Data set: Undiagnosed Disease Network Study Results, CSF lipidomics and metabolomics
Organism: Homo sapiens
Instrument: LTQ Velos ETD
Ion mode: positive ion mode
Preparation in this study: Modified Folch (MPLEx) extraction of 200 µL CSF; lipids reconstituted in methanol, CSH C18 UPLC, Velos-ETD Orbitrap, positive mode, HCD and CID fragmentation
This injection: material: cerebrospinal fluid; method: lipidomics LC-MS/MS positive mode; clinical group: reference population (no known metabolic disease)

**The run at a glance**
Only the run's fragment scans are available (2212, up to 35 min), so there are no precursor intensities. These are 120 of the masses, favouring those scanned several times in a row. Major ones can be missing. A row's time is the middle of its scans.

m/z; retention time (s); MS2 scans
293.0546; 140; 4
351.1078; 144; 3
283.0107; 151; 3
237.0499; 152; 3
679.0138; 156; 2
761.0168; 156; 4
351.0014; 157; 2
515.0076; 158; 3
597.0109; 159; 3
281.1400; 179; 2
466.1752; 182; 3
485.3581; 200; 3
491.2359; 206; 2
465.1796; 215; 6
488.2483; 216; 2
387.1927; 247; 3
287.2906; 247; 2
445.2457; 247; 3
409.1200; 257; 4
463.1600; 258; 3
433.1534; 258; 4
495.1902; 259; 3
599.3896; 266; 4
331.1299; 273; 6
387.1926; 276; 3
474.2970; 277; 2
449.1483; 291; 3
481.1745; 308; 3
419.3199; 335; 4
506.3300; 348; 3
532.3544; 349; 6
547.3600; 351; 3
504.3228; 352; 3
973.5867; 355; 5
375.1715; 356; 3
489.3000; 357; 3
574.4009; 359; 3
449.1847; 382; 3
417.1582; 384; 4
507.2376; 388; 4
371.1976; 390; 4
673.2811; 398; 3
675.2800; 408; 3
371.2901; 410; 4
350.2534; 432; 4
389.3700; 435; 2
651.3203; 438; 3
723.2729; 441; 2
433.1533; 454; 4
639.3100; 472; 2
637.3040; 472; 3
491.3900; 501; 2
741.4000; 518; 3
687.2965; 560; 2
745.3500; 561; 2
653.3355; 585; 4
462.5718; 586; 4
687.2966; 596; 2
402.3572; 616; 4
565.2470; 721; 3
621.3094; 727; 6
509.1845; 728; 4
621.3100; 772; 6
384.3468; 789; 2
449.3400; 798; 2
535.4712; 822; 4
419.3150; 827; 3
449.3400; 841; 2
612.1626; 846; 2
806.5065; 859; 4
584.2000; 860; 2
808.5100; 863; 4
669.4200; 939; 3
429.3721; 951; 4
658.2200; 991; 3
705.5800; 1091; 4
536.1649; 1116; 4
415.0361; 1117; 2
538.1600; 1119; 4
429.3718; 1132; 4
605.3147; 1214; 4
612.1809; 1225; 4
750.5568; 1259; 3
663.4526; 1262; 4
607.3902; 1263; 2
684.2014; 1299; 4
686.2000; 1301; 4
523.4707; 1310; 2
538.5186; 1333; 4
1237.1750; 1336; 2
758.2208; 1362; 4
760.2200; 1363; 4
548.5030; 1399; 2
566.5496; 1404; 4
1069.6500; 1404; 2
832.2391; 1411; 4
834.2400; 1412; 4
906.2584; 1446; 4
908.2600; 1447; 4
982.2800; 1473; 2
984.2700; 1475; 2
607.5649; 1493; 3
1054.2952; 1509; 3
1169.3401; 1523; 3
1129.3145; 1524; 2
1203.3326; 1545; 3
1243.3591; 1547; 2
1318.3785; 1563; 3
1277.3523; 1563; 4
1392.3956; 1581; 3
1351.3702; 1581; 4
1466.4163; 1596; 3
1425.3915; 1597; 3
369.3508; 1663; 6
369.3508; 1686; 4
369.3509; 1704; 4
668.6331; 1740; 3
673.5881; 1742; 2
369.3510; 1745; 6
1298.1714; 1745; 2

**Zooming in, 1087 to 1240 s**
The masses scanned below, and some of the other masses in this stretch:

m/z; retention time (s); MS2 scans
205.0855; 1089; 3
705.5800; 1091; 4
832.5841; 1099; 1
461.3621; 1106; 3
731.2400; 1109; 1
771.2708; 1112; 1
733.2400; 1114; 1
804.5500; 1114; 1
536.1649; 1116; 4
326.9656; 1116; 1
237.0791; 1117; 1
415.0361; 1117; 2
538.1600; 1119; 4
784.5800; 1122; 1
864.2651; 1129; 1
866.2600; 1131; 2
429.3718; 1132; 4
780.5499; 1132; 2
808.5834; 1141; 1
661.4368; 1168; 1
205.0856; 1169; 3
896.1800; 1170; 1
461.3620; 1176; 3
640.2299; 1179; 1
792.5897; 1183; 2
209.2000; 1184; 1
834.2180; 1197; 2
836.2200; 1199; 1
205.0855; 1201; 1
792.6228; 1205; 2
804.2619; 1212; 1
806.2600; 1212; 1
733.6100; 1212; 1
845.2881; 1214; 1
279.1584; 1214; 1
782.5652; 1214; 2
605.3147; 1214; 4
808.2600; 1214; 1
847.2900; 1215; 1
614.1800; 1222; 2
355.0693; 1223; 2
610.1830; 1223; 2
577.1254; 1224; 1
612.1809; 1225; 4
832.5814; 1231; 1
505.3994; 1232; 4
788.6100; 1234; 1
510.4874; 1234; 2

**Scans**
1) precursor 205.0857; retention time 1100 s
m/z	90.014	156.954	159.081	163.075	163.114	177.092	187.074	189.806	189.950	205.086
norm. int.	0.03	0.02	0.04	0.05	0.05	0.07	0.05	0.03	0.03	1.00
The ion is C12H13O3+.
Peak formulas, by exact mass:
  159.081 = C11H11O+ loss of CH2O2
  163.075 = C10H11O2+ loss of C2H2O
  177.092 = C11H13O2+ loss of CO
  187.074 = C12H11O2+ loss of H2O
  205.086 = C12H13O3+ (precursor)

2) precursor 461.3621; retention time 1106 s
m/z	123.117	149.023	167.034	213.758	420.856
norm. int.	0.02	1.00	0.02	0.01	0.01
The ion is C29H49O4+.
Peak formulas, by exact mass:
  149.023 = C8H5O3+

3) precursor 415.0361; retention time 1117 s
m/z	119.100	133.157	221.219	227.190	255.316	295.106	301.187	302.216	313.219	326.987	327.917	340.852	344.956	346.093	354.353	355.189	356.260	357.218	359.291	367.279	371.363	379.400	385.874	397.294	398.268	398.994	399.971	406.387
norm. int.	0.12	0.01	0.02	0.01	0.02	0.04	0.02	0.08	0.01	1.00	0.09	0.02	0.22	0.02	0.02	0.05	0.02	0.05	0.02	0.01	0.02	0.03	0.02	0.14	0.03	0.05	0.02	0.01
Likely inorganic or metal-containing ion. This scan alone may not settle the call.

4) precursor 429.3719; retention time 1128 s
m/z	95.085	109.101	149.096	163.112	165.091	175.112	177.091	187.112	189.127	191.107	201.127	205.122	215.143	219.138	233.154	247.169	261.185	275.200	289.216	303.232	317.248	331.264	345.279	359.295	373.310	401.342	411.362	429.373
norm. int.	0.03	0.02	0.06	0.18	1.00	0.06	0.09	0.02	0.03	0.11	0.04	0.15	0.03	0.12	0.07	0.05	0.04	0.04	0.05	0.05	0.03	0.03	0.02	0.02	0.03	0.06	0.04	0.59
The ion is C29H49O2+. Likely class: Prenol lipids.
Possible structures for C29H48O2 [M+H]+ (probability):
  Cc1c(C)c2c(c(C)c1O)C=CC(C)(CCCC(C)CCCC(C)CCCC(C)C)O2 (0.27)
  C=C(C)C(CCC(C)CCCC(C)C)CCC1(C)CCc2c(C)c(O)c(C)c(C)c2O1 (0.04)
  none of these (0.69)
Peak formulas, by exact mass:
  149.096 = C10H13O+
  163.112 = C11H15O+
  165.091 = C10H13O2+
  175.112 = C12H15O+
  177.091 = C11H13O2+
  191.107 = C12H15O2+
  205.122 = C13H17O2+
  219.138 = C14H19O2+
  233.154 = C15H21O2+
  247.169 = C16H23O2+
  275.200 = C18H27O2+
  289.216 = C19H29O2+
  303.232 = C20H31O2+
  401.342 = C27H45O2+ loss of C2H4
  411.362 = C29H47O+ loss of H2O
  429.373 = C29H49O2+ (precursor)

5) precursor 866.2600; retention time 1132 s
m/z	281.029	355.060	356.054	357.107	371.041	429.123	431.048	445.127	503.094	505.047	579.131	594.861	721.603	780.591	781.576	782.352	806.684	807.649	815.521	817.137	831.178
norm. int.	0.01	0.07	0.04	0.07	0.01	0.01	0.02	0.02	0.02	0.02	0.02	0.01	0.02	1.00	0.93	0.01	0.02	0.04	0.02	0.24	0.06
Likely siloxane background ion. This scan alone may not settle the call.

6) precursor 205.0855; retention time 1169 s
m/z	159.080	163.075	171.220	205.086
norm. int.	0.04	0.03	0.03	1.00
The ion is C12H13O3+.
Possible structures for C12H12O3 [M+H]+ (probability):
  4-methoxy-2-phenyl-2,3-dihydropyran-6-one, COC1=CC(=O)OC(c2ccccc2)C1 (0.07)
  1-(6-hydroxy-2,3-dimethyl-1-benzofuran-5-yl)ethanone, CC(=O)c1cc2c(C)c(C)oc2cc1O (0.03)
  1-(6-hydroxy-3,7-dimethyl-1-benzofuran-5-yl)ethanone, CC(=O)c1cc2c(C)coc2c(C)c1O (0.03)
  none of these (0.87)
Peak formulas, by exact mass:
  159.080 = C11H11O+ loss of CH2O2
  163.075 = C10H11O2+ loss of C2H2O
  205.086 = C12H13O3+ (precursor)

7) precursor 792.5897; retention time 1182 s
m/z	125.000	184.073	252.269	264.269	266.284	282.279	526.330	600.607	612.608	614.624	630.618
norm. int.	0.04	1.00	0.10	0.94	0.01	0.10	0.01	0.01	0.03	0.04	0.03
Lipid: PC O-38:6 (C46H82NO7P, [M+H]+). Sum composition; the individual chains are not resolved.
Peak formulas, by exact mass:
  184.073 = C5H15NO4P+
  252.269 = C17H34N+
  264.269 = C18H34N+
  282.279 = C18H36NO+

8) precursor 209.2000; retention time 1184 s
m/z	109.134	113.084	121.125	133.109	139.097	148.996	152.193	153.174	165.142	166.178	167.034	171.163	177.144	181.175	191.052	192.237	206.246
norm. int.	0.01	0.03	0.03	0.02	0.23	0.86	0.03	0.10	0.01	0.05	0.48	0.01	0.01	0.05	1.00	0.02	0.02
Tentative composition C13H25N2+. This scan alone may not settle the call. Some main peaks are unassigned, so the spectrum may be mixed.

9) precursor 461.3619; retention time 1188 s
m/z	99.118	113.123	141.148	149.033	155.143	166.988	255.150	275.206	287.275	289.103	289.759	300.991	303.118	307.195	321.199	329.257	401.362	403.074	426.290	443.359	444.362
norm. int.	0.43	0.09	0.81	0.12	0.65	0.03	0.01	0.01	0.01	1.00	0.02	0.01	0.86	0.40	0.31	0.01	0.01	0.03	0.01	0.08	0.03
The ion is C29H49O4+. This scan alone may not settle the call. Some main peaks are unassigned, so the spectrum may be mixed.

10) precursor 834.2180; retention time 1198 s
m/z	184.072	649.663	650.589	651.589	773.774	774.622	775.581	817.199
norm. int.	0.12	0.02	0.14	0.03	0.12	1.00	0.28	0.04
Likely siloxane background ion. This scan alone may not settle the call.

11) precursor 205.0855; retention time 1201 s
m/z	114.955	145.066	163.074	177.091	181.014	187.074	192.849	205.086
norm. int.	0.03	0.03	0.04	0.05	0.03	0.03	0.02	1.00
Tentative composition C12H13O3+.

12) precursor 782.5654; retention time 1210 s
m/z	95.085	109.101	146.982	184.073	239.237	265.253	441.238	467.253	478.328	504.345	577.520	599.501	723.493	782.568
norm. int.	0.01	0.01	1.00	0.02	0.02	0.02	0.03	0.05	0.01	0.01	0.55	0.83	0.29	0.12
Lipid PC 34:1 (C42H82NO8P, [M+Na]+); chains and positions are not fixed.
Peak formulas, by exact mass:
  146.982 = C2H5NaO4P+
  467.253 = C23H41NaO6P+
  723.493 = C39H73NaO8P+ loss of C3H9N
  782.568 = C42H82NNaO8P+ (precursor)

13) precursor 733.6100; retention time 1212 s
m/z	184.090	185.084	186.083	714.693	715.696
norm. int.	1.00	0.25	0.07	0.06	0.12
Tentative composition C42H86O7P+. This scan alone may not settle the call.

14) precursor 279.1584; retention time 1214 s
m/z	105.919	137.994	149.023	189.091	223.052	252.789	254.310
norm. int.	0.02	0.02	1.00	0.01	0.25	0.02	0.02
Likely formula C16H22O4 ([M+H]+, ion C16H23O4+).
Possible structures for C16H22O4 [M+H]+ (probability):
  Diisobutyl phthalate, CC(C)COC(=O)c1ccccc1C(=O)OCC(C)C (0.21)
  Dibutyl phthalate, CCCCOC(=O)c1ccccc1C(=O)OCCCC (0.05)
  Octyl hydrogen phthalate, CCCCCCCCOC(=O)c1ccccc1C(=O)O (0.04)
  none of these (0.70)
Peak formulas, by exact mass:
  149.023 = C8H5O3+

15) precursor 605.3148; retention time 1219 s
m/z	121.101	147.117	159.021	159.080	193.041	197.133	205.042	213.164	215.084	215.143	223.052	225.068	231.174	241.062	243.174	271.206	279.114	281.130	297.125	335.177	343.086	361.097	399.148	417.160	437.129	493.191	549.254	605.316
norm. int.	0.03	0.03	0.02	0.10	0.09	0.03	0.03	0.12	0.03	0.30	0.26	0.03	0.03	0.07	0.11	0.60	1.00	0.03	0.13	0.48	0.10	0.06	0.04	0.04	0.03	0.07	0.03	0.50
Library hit: Bis (2,4-di-tert-butylphenyl) pentaerythritol diphosphite; C33H50O6P2; [M+H]+; CC(C)(C)c1ccc(OP2OCC3(CO2)COP(Oc2ccc(C(C)(C)C)cc2C(C)(C)C)OC3)c(C(C)(C)C)c1.
Peak formulas, by exact mass:
  159.080 = C11H11O+
  213.164 = C16H21+
  215.143 = C15H19O+
  243.174 = C17H23O+
  271.206 = C19H27O+
  605.316 = C33H51O6P2+ (precursor)

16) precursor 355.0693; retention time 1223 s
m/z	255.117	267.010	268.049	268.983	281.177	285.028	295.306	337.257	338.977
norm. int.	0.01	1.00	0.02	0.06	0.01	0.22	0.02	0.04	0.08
Likely siloxane background ion. This scan alone may not settle the call.

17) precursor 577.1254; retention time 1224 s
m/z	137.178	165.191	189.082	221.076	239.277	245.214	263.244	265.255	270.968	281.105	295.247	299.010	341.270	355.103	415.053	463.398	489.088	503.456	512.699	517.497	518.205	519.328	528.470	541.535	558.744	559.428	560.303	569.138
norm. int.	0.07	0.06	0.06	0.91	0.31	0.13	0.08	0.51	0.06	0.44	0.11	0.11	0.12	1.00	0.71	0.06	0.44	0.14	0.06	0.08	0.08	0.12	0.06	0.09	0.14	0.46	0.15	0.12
Likely siloxane background ion. This scan alone may not settle the call.

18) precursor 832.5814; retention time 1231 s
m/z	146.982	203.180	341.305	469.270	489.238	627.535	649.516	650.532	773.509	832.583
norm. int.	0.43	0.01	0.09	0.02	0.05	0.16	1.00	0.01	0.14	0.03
Tentatively the lipid PC 38:4 (C46H84NO8P, [M+Na]+).
Peak formulas, by exact mass:
  146.982 = C2H5NaO4P+
  341.305 = C21H41O3+
  489.238 = C25H39NaO6P+
  773.509 = C43H75NaO8P+ loss of C3H9N
  832.583 = C46H84NNaO8P+ (precursor)

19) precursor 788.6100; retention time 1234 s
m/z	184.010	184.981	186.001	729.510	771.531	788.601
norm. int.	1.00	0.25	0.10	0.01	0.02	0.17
Tentative composition C44H87NO8P+. This scan alone may not settle the call.

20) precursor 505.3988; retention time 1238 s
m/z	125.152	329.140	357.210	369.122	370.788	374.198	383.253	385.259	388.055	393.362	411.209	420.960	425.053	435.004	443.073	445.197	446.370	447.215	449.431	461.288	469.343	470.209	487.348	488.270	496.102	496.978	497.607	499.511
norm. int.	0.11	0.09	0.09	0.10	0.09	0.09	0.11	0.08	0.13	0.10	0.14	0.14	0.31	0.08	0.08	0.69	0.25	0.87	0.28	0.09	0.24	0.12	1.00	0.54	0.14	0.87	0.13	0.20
Tentative composition C30H53N2O4+. This scan alone may not settle the call. Some main peaks are unassigned, so the spectrum may be mixed.

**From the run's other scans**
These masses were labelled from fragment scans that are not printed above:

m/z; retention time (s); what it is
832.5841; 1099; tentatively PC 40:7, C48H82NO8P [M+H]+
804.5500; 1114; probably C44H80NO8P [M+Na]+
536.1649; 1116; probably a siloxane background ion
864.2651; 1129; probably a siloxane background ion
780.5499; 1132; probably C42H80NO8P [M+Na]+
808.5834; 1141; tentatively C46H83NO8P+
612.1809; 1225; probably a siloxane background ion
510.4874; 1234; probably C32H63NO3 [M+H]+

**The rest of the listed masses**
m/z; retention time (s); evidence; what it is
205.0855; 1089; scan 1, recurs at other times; C12H13O3+ (perhaps background, or a peak's tail)
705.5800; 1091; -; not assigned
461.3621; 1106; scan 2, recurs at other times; C29H49O4+ (perhaps background, or a peak's tail)
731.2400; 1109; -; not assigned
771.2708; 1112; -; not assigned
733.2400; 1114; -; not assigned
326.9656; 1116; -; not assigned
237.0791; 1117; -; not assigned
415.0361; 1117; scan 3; probably an inorganic or metal-containing ion
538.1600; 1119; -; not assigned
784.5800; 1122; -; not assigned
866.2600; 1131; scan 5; probably a siloxane background ion
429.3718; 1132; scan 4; C29H49O2+
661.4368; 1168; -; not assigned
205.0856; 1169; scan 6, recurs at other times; C12H13O3+ (perhaps background, or a peak's tail)
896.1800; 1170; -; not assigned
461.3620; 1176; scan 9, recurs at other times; probably C29H49O4+ (the spectrum may be mixed) (perhaps background, or a peak's tail)
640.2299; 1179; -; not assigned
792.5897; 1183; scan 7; PC O-38:6, C46H82NO7P [M+H]+
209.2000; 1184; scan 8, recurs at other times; tentatively C13H25N2+ (the spectrum may be mixed) (perhaps background, or a peak's tail)
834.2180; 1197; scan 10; probably a siloxane background ion
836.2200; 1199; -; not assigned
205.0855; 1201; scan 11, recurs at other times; tentatively C12H13O3+ (perhaps background, or a peak's tail)
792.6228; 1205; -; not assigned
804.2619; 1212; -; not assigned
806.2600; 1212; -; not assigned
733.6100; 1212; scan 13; tentatively C42H86O7P+
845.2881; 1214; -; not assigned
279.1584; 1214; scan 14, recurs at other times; probably C16H22O4 [M+H]+ (perhaps background, or a peak's tail)
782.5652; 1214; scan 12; PC 34:1, C42H82NO8P [M+Na]+
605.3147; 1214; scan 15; putatively Bis (2,4-di-tert-butylphenyl) pentaerythritol diphosphite, C33H50O6P2 [M+H]+, usually a lab contaminant
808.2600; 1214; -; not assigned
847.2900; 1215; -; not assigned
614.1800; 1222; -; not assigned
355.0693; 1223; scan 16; probably a siloxane background ion
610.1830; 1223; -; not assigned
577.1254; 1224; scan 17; probably a siloxane background ion
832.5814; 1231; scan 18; tentatively PC 38:4, C46H84NO8P [M+Na]+
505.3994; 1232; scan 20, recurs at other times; tentatively C30H53N2O4+ (the spectrum may be mixed) (perhaps background, or a peak's tail)
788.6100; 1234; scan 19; tentatively C44H87NO8P+